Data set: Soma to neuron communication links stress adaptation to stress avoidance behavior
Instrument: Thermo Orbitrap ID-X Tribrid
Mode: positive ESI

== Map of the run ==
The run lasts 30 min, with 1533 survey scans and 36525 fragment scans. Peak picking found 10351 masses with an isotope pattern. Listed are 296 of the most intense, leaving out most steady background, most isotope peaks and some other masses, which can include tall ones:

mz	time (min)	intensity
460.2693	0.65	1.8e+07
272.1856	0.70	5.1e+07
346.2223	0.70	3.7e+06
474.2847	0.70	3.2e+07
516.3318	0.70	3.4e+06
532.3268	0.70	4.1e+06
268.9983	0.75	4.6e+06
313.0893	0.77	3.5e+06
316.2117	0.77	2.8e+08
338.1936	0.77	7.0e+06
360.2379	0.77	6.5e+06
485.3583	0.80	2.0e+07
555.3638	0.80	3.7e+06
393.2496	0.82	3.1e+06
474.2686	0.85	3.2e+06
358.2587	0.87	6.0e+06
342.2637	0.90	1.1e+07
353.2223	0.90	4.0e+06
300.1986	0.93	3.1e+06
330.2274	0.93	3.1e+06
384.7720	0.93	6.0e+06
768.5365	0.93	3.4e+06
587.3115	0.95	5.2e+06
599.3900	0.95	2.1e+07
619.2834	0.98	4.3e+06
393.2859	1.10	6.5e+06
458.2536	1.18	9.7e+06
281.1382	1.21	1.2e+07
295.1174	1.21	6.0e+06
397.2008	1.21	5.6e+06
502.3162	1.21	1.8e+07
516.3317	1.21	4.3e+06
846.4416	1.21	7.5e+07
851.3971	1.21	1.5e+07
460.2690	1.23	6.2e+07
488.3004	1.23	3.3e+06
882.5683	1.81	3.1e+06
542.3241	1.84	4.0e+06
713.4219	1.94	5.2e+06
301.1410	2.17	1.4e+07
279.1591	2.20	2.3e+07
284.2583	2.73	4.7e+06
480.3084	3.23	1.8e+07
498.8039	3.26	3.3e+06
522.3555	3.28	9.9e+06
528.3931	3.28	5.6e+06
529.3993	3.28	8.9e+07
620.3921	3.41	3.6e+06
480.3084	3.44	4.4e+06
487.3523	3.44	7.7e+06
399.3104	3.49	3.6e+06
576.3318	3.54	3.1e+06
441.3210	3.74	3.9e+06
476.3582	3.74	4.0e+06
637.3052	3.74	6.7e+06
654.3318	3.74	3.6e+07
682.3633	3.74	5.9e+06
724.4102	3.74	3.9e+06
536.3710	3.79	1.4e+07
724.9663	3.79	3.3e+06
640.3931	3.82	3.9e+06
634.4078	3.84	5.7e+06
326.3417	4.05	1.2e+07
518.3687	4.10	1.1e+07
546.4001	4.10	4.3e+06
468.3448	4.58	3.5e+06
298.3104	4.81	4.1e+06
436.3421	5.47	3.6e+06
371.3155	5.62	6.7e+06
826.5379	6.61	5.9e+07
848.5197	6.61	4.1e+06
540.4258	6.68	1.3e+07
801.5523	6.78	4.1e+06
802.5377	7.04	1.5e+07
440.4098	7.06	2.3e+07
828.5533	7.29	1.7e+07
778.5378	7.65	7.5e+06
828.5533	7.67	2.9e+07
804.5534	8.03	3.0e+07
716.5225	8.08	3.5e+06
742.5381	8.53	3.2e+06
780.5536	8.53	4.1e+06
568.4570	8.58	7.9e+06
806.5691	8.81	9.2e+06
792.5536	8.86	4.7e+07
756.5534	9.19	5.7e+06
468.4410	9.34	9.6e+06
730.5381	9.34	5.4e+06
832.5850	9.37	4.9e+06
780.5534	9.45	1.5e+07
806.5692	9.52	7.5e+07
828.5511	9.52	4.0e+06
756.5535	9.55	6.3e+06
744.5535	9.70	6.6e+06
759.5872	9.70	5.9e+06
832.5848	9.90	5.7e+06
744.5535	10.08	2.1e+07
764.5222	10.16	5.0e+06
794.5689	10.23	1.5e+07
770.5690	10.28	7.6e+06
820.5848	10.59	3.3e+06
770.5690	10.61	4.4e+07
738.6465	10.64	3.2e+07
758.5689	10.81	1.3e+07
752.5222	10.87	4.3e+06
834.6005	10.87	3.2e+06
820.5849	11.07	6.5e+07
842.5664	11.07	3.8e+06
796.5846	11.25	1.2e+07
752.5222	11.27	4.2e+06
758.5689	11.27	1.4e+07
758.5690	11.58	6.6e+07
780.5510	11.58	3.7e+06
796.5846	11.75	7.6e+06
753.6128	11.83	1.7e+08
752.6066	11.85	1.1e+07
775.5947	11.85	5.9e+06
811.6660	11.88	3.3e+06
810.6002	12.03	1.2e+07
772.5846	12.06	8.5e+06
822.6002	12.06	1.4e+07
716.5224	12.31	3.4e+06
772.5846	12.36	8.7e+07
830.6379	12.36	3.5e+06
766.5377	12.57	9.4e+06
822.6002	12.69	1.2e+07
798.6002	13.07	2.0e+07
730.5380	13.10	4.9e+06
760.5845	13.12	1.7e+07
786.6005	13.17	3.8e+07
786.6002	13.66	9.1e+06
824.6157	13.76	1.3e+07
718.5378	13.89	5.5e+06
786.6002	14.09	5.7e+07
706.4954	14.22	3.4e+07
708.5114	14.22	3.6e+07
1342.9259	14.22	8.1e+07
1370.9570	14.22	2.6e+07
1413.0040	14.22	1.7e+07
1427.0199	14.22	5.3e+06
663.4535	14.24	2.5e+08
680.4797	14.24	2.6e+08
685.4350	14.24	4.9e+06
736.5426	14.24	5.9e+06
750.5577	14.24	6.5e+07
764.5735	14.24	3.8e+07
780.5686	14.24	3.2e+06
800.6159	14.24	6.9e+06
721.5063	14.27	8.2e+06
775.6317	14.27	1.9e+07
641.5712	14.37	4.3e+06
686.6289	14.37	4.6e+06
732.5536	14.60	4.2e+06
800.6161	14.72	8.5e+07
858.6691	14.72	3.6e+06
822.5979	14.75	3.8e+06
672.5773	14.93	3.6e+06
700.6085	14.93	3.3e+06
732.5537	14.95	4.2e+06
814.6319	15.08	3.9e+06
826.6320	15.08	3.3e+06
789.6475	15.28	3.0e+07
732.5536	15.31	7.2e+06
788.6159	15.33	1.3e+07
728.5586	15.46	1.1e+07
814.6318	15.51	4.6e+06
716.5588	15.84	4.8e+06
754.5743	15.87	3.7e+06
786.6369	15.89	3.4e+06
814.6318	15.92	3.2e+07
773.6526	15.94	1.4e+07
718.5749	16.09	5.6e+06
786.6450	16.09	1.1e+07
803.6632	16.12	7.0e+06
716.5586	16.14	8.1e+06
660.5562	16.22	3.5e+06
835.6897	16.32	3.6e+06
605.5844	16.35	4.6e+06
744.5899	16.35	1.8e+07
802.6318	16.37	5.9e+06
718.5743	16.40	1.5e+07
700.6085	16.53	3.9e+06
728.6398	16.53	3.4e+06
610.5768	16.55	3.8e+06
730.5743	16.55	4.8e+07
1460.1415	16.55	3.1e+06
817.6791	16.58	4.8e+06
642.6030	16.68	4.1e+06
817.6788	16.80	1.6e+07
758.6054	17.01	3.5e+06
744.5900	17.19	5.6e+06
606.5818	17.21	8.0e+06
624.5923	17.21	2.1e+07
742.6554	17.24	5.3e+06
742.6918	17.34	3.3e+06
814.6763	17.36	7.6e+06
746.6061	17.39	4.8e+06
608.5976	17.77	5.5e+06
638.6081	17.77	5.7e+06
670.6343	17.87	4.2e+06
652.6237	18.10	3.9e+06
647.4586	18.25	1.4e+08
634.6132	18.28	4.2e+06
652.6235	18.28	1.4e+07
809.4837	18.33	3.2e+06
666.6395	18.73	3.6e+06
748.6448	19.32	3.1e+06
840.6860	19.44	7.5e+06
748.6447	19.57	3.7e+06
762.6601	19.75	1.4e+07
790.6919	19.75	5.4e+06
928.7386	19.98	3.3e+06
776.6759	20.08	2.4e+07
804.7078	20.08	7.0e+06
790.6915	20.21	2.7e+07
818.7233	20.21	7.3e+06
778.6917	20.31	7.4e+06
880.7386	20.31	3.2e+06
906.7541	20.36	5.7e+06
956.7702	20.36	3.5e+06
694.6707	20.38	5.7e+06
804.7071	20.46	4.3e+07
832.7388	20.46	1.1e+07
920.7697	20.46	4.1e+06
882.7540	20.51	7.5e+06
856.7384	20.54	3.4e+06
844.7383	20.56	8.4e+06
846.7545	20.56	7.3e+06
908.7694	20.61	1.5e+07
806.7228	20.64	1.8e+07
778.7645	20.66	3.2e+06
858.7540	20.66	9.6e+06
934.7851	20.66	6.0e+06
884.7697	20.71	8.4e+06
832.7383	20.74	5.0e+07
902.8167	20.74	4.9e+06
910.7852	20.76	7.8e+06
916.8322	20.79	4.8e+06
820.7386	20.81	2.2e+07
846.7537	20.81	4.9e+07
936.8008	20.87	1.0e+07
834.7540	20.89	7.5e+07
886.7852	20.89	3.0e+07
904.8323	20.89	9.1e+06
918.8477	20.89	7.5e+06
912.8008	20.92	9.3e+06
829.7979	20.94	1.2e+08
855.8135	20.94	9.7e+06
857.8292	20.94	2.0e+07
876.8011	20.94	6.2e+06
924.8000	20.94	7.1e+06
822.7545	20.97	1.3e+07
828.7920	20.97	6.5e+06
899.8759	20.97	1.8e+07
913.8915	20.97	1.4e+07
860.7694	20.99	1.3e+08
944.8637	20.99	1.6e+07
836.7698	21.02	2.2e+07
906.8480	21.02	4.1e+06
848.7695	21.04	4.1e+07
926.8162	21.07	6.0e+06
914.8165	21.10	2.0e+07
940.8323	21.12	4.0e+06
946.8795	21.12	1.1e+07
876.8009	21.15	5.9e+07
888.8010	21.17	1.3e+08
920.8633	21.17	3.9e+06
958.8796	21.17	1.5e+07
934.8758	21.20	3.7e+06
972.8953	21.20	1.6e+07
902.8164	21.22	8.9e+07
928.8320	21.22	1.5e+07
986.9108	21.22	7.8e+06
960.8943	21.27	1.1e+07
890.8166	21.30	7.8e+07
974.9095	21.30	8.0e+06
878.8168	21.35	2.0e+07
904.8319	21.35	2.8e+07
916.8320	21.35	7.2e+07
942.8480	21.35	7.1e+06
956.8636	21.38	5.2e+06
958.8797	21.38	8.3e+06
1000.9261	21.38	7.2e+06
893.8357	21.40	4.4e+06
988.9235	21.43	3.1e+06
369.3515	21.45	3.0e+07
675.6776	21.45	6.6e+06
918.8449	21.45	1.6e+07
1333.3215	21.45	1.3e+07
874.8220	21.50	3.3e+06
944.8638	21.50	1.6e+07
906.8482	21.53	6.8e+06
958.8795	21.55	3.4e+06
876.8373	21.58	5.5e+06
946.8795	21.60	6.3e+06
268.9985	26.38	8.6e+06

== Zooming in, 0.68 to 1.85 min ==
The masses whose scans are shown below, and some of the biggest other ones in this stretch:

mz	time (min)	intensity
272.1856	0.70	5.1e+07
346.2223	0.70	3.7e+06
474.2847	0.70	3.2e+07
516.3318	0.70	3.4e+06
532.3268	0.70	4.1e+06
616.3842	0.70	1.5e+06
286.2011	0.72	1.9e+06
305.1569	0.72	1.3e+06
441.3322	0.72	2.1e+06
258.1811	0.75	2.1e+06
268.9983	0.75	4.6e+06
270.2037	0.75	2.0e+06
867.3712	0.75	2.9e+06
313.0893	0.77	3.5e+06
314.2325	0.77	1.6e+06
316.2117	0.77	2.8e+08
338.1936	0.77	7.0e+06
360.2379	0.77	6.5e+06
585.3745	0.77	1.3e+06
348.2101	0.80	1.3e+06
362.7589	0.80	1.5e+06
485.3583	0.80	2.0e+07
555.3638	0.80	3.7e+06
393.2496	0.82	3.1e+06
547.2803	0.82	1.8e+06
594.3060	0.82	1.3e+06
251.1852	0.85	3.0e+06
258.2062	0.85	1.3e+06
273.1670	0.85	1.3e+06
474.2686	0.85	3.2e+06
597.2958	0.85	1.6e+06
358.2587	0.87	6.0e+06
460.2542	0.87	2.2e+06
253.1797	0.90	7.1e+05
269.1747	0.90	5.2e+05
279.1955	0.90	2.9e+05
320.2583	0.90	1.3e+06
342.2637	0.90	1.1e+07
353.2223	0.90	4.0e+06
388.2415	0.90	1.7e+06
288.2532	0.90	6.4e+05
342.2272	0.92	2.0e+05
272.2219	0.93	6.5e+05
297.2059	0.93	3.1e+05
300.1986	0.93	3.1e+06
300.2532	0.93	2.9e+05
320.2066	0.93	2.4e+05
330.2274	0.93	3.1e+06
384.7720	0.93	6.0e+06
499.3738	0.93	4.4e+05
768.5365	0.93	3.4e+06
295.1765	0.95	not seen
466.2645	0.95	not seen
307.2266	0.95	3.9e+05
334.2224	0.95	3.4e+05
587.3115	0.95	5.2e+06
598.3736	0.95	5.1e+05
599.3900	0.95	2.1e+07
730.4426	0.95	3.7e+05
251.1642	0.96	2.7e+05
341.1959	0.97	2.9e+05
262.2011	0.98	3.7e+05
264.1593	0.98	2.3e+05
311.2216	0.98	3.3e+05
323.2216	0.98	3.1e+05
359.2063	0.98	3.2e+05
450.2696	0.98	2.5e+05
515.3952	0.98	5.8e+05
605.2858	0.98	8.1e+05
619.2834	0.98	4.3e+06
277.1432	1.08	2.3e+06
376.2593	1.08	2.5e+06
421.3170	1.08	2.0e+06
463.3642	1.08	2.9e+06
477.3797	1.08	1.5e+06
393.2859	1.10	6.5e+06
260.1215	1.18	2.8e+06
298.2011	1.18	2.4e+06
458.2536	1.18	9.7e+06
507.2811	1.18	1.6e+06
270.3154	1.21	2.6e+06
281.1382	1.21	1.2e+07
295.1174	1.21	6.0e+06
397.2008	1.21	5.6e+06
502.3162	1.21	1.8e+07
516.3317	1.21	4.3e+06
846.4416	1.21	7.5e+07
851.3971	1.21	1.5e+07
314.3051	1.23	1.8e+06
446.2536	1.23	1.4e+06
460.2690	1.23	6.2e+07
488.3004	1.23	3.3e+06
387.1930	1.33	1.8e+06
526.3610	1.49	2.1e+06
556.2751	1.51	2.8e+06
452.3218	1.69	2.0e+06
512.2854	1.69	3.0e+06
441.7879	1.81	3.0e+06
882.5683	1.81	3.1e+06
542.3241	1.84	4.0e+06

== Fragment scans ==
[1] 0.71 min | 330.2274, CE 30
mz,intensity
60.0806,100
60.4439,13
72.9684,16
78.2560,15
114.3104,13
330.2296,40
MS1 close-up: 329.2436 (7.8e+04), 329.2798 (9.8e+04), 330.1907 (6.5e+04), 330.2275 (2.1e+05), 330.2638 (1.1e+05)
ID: Ion formula probably C17H32NO5+. This scan alone may not settle the call. (p = 0.86).
Possible structures (probability):
C[N+](C)(C)CC(O)(CC(=O)O)C(=O)CCCCCCCCC=O as [M]+, p=0.07
C[N+](C)(C)CC(O)(CC(=O)[O-])C(=O)CCCCCCCCC=O as [M+H]+, p=0.03
other, p=0.90

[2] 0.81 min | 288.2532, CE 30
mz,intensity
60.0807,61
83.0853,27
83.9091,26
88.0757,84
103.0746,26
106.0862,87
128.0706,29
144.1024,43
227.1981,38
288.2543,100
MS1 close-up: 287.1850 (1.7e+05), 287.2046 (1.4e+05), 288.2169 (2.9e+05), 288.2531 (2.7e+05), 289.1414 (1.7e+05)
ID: Fragments: 106.0862 C4H12NO2+, 88.0757 C4H10NO+, 60.0807 C3H10N+. [M+H]+ of C16H33NO3: Lauryl diethanolamide, CCCCCCCCCCCC(=O)N(CCO)CCO, or an isomer much like it. (p = 0.96) Likely class: Fatty Acyls.

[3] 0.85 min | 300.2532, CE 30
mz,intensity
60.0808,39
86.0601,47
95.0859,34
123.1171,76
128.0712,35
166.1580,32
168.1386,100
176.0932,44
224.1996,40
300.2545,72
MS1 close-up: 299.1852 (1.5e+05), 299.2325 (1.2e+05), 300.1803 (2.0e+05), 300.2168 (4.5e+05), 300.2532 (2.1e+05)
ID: Assigned product ions: 224.1996 C14H26NO+, 168.1386 C10H18NO+, 123.1171 C9H15+, 86.0601 C4H8NO+. Ion formula probably C17H34NO3+. (p = 0.69) The spectrum may be mixed.

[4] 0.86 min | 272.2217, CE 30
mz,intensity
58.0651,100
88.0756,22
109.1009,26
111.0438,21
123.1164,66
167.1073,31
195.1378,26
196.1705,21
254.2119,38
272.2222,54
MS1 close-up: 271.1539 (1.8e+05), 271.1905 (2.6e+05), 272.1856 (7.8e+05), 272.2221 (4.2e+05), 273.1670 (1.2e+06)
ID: Assigned product ions: 123.1164 C9H15+, 58.0651 C3H8N+. The ion is C15H30NO3+. (p = 0.99)

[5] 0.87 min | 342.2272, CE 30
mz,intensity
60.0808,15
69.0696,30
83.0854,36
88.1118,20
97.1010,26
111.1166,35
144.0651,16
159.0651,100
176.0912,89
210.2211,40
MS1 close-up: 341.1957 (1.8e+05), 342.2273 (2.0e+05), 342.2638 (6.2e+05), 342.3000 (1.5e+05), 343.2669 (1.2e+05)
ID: Fragment formulas: 210.2211 C14H28N+, 176.0912 C7H14NO4+, 159.0651 C7H11O4+, 111.1166 C8H15+, 83.0854 C6H11+, 69.0696 C5H9+. The ion is C18H32NO5+. (p = 0.90)

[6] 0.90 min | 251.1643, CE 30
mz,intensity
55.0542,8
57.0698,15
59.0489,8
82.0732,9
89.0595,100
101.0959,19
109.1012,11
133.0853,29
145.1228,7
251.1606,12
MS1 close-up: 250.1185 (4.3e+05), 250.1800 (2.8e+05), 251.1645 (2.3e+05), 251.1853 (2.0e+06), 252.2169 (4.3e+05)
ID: C15H23O3+; most likely C15H22O3 as [M+H]+. No structure assigned. (p = 0.97)

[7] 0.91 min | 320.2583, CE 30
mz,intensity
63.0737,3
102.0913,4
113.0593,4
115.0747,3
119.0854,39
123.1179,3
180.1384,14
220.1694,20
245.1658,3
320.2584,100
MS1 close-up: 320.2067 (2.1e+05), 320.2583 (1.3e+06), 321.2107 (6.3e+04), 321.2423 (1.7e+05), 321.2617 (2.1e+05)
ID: C20H34NO2+; most likely C20H33NO2 as [M+H]+. No structure assigned. (p = 0.71)

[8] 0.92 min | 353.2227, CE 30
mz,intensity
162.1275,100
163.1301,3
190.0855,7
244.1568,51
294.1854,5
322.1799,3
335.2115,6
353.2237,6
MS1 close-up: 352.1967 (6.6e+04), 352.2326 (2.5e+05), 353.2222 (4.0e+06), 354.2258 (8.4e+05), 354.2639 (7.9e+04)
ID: The ion is C22H29N2O2+. (p = 1.00) Likely class: Oxazinanes.

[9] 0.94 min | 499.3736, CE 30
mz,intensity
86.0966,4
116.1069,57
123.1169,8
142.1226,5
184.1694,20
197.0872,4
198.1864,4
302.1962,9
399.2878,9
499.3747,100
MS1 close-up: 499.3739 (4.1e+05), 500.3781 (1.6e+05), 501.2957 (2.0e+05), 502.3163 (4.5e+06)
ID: Assigned ions: 399.2878 C26H39O3+, 184.1694 C11H22NO+, 116.1069 C6H14NO+. C27H51N2O6+; most likely C27H50N2O6 as [M+H]+. No structure assigned. (p = 0.94)

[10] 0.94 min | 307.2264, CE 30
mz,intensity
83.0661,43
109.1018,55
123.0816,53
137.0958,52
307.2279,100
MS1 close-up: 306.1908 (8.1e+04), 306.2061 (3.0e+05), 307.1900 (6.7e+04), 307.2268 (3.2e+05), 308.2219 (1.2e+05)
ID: Fragment formulas: 137.0958 C9H13O+, 109.1018 C8H13+. The ion is C19H31O3+. (p = 0.94).
Possible structures for C19H30O3 [M+H]+ (probability):
CCC=CC(CC)CC1(CC)C=C(CC)C(=CC(=O)OC)O1, p=0.18
CC1=CC(C)C(C(C)C)OC12OC(C(C)C)=C(C)C(=O)C2C, p=0.07
other, p=0.75

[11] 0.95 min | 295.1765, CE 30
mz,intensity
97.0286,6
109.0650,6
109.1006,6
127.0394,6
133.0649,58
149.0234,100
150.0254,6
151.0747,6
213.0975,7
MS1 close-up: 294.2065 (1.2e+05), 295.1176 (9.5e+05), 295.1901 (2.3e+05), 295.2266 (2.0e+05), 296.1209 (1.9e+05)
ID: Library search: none. Tentative formulas, best first: C14H23N4O3+, score 0.84. If right, neutral C14H22N4O3, [M+H]+. Assuming C14H23N4O3+: assigned product ions: 213.0975 C8H13N4O3+, 149.0234 C8H5O3+, 133.0649 C9H9O+, 109.0650 C7H9O+.

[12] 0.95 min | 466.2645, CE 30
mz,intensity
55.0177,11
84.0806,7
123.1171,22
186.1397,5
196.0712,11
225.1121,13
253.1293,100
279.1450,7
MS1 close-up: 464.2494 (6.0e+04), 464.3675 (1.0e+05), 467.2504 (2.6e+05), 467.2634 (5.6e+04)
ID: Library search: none. No confident formula. Fragments with one fitting formula: 123.1171 C9H15+, 84.0806 C5H10N+, 55.0177 C3H3O+.

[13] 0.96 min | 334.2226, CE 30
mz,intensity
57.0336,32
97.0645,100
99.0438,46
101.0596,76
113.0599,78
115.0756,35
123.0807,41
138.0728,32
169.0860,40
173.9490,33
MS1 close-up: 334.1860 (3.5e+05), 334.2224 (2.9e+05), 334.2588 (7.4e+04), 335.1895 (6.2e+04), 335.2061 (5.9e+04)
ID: Fragments: 113.0599 C6H9O2+, 97.0645 C6H9O+. C16H32NO6+; most likely C16H28O6 as [M+NH4]+. No structure assigned. (p = 0.76) The spectrum may be mixed.

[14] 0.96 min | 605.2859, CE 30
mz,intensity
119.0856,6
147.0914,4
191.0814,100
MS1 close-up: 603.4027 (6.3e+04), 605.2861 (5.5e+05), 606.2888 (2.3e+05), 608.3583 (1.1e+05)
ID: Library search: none. Tentative formulas, best first: C34H41N2O8+, score 0.48. Fragments with one fitting formula: 119.0856 C9H11+.

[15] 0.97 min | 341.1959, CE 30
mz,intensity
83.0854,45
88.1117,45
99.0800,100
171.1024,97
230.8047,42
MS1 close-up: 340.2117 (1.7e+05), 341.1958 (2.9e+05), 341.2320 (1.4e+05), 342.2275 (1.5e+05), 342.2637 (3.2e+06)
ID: Ion formula probably C18H29O6+. This scan alone may not settle the call.

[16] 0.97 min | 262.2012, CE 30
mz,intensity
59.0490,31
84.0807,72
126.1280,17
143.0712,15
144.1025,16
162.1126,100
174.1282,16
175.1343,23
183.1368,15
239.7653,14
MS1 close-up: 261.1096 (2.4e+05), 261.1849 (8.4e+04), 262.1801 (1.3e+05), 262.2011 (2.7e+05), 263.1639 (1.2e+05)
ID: Peaks explained: 162.1126 C7H16NO3+, 84.0807 C5H10N+. Ion formula probably C13H28NO4+. (p = 0.81)

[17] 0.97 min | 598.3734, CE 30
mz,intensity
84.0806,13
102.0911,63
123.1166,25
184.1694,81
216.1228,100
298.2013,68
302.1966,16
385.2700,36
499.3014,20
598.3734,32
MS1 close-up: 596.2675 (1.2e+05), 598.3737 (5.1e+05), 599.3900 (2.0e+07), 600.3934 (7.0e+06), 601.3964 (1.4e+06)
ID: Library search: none. No confident formula. Fragments with one fitting formula: 123.1166 C9H15+, 102.0911 C5H12NO+, 84.0806 C5H10N+.

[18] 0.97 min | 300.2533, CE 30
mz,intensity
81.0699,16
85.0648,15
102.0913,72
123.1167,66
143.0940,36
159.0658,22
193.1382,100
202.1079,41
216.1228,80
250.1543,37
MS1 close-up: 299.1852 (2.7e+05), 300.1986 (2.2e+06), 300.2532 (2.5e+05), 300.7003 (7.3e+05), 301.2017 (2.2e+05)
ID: Ion formula probably C17H34NO3+. This scan alone may not settle the call. Much of the strong signal is not assigned to this ion. The spectrum may be mixed.

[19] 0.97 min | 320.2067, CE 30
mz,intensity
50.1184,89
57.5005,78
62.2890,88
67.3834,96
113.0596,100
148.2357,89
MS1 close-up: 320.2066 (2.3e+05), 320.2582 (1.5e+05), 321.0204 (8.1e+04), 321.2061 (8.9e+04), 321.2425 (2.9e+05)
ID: The ion is C15H30NO6+. This scan alone may not settle the call. Much of the strong signal is not assigned to this ion.

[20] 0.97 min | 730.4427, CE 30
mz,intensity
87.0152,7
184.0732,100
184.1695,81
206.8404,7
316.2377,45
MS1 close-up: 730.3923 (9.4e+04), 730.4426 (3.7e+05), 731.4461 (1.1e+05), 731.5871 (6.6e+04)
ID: The ion is best explained as C41H65NO8P+.

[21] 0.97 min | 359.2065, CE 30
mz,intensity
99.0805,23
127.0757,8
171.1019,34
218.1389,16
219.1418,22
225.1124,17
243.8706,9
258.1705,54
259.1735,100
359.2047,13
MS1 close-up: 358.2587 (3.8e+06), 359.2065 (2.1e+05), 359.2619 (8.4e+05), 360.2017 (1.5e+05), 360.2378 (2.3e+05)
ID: Ion formula probably C18H31O7+. This ion alone may not settle the call. The spectrum may be mixed.

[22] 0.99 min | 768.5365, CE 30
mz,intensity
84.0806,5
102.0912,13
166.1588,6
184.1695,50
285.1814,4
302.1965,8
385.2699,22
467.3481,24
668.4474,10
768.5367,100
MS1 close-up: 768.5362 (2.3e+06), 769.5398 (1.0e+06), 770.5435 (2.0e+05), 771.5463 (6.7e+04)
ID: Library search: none. No confident formula. Fragments with one fitting formula: 166.1588 C11H20N+, 102.0912 C5H12NO+, 84.0806 C5H10N+.

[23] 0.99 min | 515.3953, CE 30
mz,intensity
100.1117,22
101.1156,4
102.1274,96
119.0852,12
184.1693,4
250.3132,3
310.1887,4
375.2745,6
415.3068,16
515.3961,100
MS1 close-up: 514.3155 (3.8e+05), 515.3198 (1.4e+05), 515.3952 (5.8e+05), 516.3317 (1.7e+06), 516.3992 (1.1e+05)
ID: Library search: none. Tentative formulas, best first: C30H51N4O3+, score 0.78. If right, neutral C30H50N4O3, [M+H]+. Assuming C30H51N4O3+: assigned ions: 415.3068 C24H39N4O2+, 102.1274 C6H16N+, 100.1117 C6H14N+.

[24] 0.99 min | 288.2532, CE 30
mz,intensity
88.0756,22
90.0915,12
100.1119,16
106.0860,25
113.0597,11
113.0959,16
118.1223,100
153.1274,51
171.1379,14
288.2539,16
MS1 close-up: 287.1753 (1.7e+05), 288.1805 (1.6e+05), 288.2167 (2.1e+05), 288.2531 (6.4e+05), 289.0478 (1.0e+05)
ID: Assigned product ions: 153.1274 C10H17O+, 118.1223 C6H16NO+. Ion formula probably C16H34NO3+. (p = 0.71)

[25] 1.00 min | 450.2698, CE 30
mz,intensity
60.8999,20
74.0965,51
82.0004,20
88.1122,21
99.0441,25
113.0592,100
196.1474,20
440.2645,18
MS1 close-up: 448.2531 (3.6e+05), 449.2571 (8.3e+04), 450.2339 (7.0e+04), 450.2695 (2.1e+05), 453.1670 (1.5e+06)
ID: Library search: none. Tentative formulas, best first: C21H40NO9+, score 0.64. Assuming C21H40NO9+: assigned ions: 113.0592 C6H9O2+, 99.0441 C5H7O2+.

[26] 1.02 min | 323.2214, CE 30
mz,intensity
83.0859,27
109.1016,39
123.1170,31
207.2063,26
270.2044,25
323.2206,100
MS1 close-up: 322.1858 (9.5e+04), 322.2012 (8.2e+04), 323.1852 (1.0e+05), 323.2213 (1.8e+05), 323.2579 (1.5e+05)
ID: Assigned product ions: 123.1170 C9H15+, 109.1016 C8H13+, 83.0859 C6H11+. Ion formula probably C19H31O4+. (p = 0.90) The spectrum may be mixed.
Possible structures for C19H30O4 [M+H]+ (probability):
CCCCC1CCC(C2(OC(=O)C=CC(=O)O)CCCC2)CC1, p=0.26
CC(C)=CCCC(C)=CCCC(C)=CCOC(=O)CCC(=O)O, p=0.07
CC(C)C1CCC(C2(OC(=O)C=CC(=O)O)CCCCC2)CC1, p=0.06
CC(C)(C)C1CCC(C2(OC(=O)C=CC(=O)O)CCCC2)CC1, p=0.05
CC(C)CC1CCC(C2(OC(=O)C=CC(=O)O)CCCC2)CC1, p=0.03
other, p=0.53

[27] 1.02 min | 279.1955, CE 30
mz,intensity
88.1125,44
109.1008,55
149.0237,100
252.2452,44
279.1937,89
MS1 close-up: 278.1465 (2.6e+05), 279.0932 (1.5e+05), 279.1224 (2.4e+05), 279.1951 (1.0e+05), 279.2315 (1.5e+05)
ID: Ion formula probably C17H27O3+. The spectrum may be mixed.

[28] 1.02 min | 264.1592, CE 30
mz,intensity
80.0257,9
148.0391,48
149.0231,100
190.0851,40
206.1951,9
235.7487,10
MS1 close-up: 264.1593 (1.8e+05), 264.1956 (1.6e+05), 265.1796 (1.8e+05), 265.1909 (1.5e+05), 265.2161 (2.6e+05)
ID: Assigned product ions: 190.0851 C11H12NO2+, 149.0231 C8H5O3+, 148.0391 C8H6NO2+. C15H22NO3+; most likely C15H21NO3 as [M+H]+. No structure assigned. (p = 0.79) The spectrum may be mixed.

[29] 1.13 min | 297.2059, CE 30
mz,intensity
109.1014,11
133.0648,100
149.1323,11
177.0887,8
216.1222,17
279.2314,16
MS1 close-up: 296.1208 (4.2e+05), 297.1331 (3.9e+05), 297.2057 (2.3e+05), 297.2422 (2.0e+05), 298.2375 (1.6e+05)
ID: Ion formula probably C17H29O4+. This ion alone may not settle the call. (p = 0.73) The spectrum may be mixed.

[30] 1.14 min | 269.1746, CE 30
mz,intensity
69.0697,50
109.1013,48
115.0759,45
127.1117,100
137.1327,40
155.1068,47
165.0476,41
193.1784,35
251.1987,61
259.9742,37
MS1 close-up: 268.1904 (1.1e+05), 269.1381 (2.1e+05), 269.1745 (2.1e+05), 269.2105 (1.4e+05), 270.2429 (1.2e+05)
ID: Ion formula probably C15H25O4+. (p = 0.75) The spectrum may be mixed.

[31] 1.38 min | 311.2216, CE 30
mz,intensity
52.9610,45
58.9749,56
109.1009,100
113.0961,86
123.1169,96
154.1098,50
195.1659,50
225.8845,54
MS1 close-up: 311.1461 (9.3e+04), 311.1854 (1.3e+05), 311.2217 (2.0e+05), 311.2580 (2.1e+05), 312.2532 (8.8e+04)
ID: Ion formula probably C18H31O4+. This scan alone may not settle the call. (p = 0.84) The spectrum may be mixed.

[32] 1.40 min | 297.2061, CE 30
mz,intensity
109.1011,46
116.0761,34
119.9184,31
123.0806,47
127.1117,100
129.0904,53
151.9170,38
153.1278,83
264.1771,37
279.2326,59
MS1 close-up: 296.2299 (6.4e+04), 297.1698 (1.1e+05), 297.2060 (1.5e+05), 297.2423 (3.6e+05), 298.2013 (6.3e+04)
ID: Ion formula probably C17H29O4+. This scan alone may not settle the call. (p = 0.76) The spectrum may be mixed.
Possible structures for C17H28O4 [M+H]+ (probability):
10-Deoxymethynolide, CCC1OC(=O)C(C)C(O)C(C)CC(C)C(=O)C=CC1C, p=0.11
other, p=0.89

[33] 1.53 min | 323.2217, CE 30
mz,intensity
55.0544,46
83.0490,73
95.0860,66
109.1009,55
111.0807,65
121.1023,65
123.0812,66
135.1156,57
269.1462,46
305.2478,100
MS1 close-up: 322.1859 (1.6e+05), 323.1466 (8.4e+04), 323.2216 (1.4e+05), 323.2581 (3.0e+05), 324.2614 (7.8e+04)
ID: The ion is C19H31O4+. This scan alone may not settle the call. (p = 0.97) The spectrum may be mixed.

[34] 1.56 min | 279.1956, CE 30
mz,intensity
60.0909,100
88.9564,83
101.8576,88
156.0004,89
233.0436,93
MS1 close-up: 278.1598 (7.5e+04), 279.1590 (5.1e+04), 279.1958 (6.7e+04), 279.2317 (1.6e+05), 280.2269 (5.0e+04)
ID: Ion formula probably C17H27O3+. This scan alone may not settle the call. Much of the strong signal is not assigned to this ion. The spectrum may be mixed.

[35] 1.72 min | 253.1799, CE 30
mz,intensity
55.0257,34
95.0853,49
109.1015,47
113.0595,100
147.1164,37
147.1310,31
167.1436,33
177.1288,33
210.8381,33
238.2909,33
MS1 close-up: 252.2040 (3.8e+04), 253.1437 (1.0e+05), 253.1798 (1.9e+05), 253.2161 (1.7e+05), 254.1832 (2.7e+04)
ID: Assigned product ions: 113.0595 C6H9O2+, 95.0853 C7H11+. Ion formula probably C15H25O3+. (p = 0.87) The spectrum may be mixed.

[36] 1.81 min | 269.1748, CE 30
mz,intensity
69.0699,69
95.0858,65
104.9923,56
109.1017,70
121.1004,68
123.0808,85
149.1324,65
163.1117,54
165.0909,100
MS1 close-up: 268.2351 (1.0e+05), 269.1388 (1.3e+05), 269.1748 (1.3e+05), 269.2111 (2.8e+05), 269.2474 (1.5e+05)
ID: Fragment formulas: 165.0909 C10H13O2+, 123.0808 C8H11O+, 121.1004 C9H13+, 109.1017 C8H13+, 95.0858 C7H11+, 69.0699 C5H9+. C15H25O4+; most likely C15H24O4 as [M+H]+. No structure assigned. (p = 0.92).
Possible structures for C15H24O4 [M+H]+ (probability):
Sterostrein S, CC1=C(CCO)C(C)(O)C2CC(C)(C)C(O)C2C1=O, p=0.28
Deoxydihydro-artemisinin, CC1CCC2C(C)C(O)OC3OC4(C)CCC1C32O4, p=0.04
CC1CCC2C(C)COC3OC4(C)CCC1C32OO4, p=0.04
CC(C)C1CCC2(C)CC3OOC12C=CC3(C)OO, p=0.04
CC1CCCC2(C)CC3OOC12C=C3C(C)(C)OO, p=0.04
other, p=0.56

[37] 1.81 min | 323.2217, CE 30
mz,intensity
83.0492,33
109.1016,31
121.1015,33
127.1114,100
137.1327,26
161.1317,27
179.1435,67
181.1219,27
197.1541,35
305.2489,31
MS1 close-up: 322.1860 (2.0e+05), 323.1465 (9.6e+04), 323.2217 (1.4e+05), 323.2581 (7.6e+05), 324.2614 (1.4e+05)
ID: Peaks explained: 197.1541 C12H21O2+, 179.1435 C12H19O+, 127.1114 C8H15O+. The ion is C19H31O4+. (p = 0.92)

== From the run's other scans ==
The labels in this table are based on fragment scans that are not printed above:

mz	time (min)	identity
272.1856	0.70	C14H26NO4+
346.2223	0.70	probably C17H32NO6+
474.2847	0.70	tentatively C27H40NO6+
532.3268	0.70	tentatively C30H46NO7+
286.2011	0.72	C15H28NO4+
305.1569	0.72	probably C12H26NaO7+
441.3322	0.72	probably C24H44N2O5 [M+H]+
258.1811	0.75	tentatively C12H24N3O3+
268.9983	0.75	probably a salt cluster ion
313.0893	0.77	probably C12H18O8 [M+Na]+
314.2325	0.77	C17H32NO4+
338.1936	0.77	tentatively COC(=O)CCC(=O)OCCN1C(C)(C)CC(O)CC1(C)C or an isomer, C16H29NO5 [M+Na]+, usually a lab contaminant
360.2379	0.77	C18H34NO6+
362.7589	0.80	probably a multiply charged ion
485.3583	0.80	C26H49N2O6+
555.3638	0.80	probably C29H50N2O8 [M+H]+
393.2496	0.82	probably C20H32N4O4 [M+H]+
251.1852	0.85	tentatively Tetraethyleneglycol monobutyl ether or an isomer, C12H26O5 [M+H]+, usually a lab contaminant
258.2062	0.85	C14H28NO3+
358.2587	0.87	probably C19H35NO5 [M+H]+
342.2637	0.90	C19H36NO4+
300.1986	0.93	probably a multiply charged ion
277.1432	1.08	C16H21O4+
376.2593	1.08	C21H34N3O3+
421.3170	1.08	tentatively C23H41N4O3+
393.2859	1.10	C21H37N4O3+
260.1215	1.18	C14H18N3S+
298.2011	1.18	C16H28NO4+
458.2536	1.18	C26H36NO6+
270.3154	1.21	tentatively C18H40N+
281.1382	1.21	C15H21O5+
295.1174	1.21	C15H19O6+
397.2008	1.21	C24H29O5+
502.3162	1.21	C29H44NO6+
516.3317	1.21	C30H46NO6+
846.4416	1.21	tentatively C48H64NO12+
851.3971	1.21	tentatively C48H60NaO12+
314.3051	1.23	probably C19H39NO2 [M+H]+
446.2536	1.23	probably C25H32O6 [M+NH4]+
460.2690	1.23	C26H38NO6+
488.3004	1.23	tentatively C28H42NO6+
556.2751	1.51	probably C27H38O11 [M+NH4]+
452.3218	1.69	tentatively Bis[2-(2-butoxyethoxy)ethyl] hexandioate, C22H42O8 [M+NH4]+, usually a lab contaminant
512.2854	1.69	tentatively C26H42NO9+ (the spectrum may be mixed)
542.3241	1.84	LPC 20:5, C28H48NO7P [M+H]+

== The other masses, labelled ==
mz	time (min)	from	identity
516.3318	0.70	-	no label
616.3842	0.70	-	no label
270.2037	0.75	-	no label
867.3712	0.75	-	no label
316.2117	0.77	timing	probably [M+H]+ of the molecule that gives 338.1936 (tentatively COC(=O)CCC(=O)OCCN1C(C)(C)CC(O)CC1(C)C or an isomer), usually a lab contaminant
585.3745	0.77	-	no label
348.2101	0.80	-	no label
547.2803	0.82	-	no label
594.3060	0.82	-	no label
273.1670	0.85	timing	probably [M+Na]+ of the molecule that gives 251.1852 (tentatively Tetraethyleneglycol monobutyl ether or an isomer), usually a lab contaminant
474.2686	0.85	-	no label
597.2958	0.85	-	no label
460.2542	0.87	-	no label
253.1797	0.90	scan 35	tentatively C15H25O3+ (the spectrum may be mixed)
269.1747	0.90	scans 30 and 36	probably C15H24O4 [M+H]+
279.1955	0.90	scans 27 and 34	tentatively C17H27O3+ (the spectrum may be mixed)
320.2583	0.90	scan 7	probably C20H33NO2 [M+H]+
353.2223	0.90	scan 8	C22H29N2O2+
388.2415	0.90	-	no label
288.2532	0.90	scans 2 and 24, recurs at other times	Lauryl diethanolamide or an isomer, C16H33NO3 [M+H]+, usually a lab contaminant (perhaps background, or a peak's tail)
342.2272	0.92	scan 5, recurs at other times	C18H32NO5+ (perhaps background, or a peak's tail)
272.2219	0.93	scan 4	C15H30NO3+
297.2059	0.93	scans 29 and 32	tentatively C17H29O4+ (the spectrum may be mixed)
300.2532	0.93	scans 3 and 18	tentatively C17H34NO3+ (the spectrum may be mixed)
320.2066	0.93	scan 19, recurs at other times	probably C15H30NO6+ (the spectrum may be mixed) (perhaps background, or a peak's tail)
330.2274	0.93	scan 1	tentatively C17H32NO5+
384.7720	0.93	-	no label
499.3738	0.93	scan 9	probably C27H50N2O6 [M+H]+
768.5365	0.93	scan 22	no label
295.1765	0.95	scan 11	no label
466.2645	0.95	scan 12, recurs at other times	no label (perhaps background, or a peak's tail)
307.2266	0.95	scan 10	C19H31O3+
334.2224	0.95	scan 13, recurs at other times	probably C16H28O6 [M+NH4]+ (the spectrum may be mixed) (perhaps background, or a peak's tail)
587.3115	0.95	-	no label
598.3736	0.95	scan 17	no label
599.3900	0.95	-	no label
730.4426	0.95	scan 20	C41H65NO8P+
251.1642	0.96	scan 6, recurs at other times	probably C15H22O3 [M+H]+ (perhaps background, or a peak's tail)
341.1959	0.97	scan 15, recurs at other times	tentatively C18H29O6+ (perhaps background, or a peak's tail)
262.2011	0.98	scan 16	tentatively C13H28NO4+
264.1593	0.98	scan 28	probably C15H21NO3 [M+H]+ (the spectrum may be mixed)
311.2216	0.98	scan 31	tentatively C18H31O4+ (the spectrum may be mixed)
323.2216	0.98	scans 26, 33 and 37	tentatively C19H31O4+ (the spectrum may be mixed)
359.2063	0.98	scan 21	tentatively C18H31O7+ (the spectrum may be mixed)
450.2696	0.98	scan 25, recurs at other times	no label (perhaps background, or a peak's tail)
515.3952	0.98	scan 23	no label
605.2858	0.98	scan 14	no label
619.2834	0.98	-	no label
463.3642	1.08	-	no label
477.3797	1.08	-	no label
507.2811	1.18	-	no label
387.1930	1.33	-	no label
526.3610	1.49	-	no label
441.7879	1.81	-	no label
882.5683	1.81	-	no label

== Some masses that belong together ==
- At 0.77 min, 2 masses probably come from one molecule, tentatively COC(=O)CCC(=O)OCCN1C(C)(C)CC(O)CC1(C)C or an isomer (C16H29NO5), usually a lab contaminant: 338.1936 [M+Na]+ and 316.2117 [M+H]+.
- At 0.85 min, 2 masses probably come from one molecule, tentatively Tetraethyleneglycol monobutyl ether or an isomer (C12H26O5), usually a lab contaminant: 251.1852 [M+H]+ and 273.1670 [M+Na]+.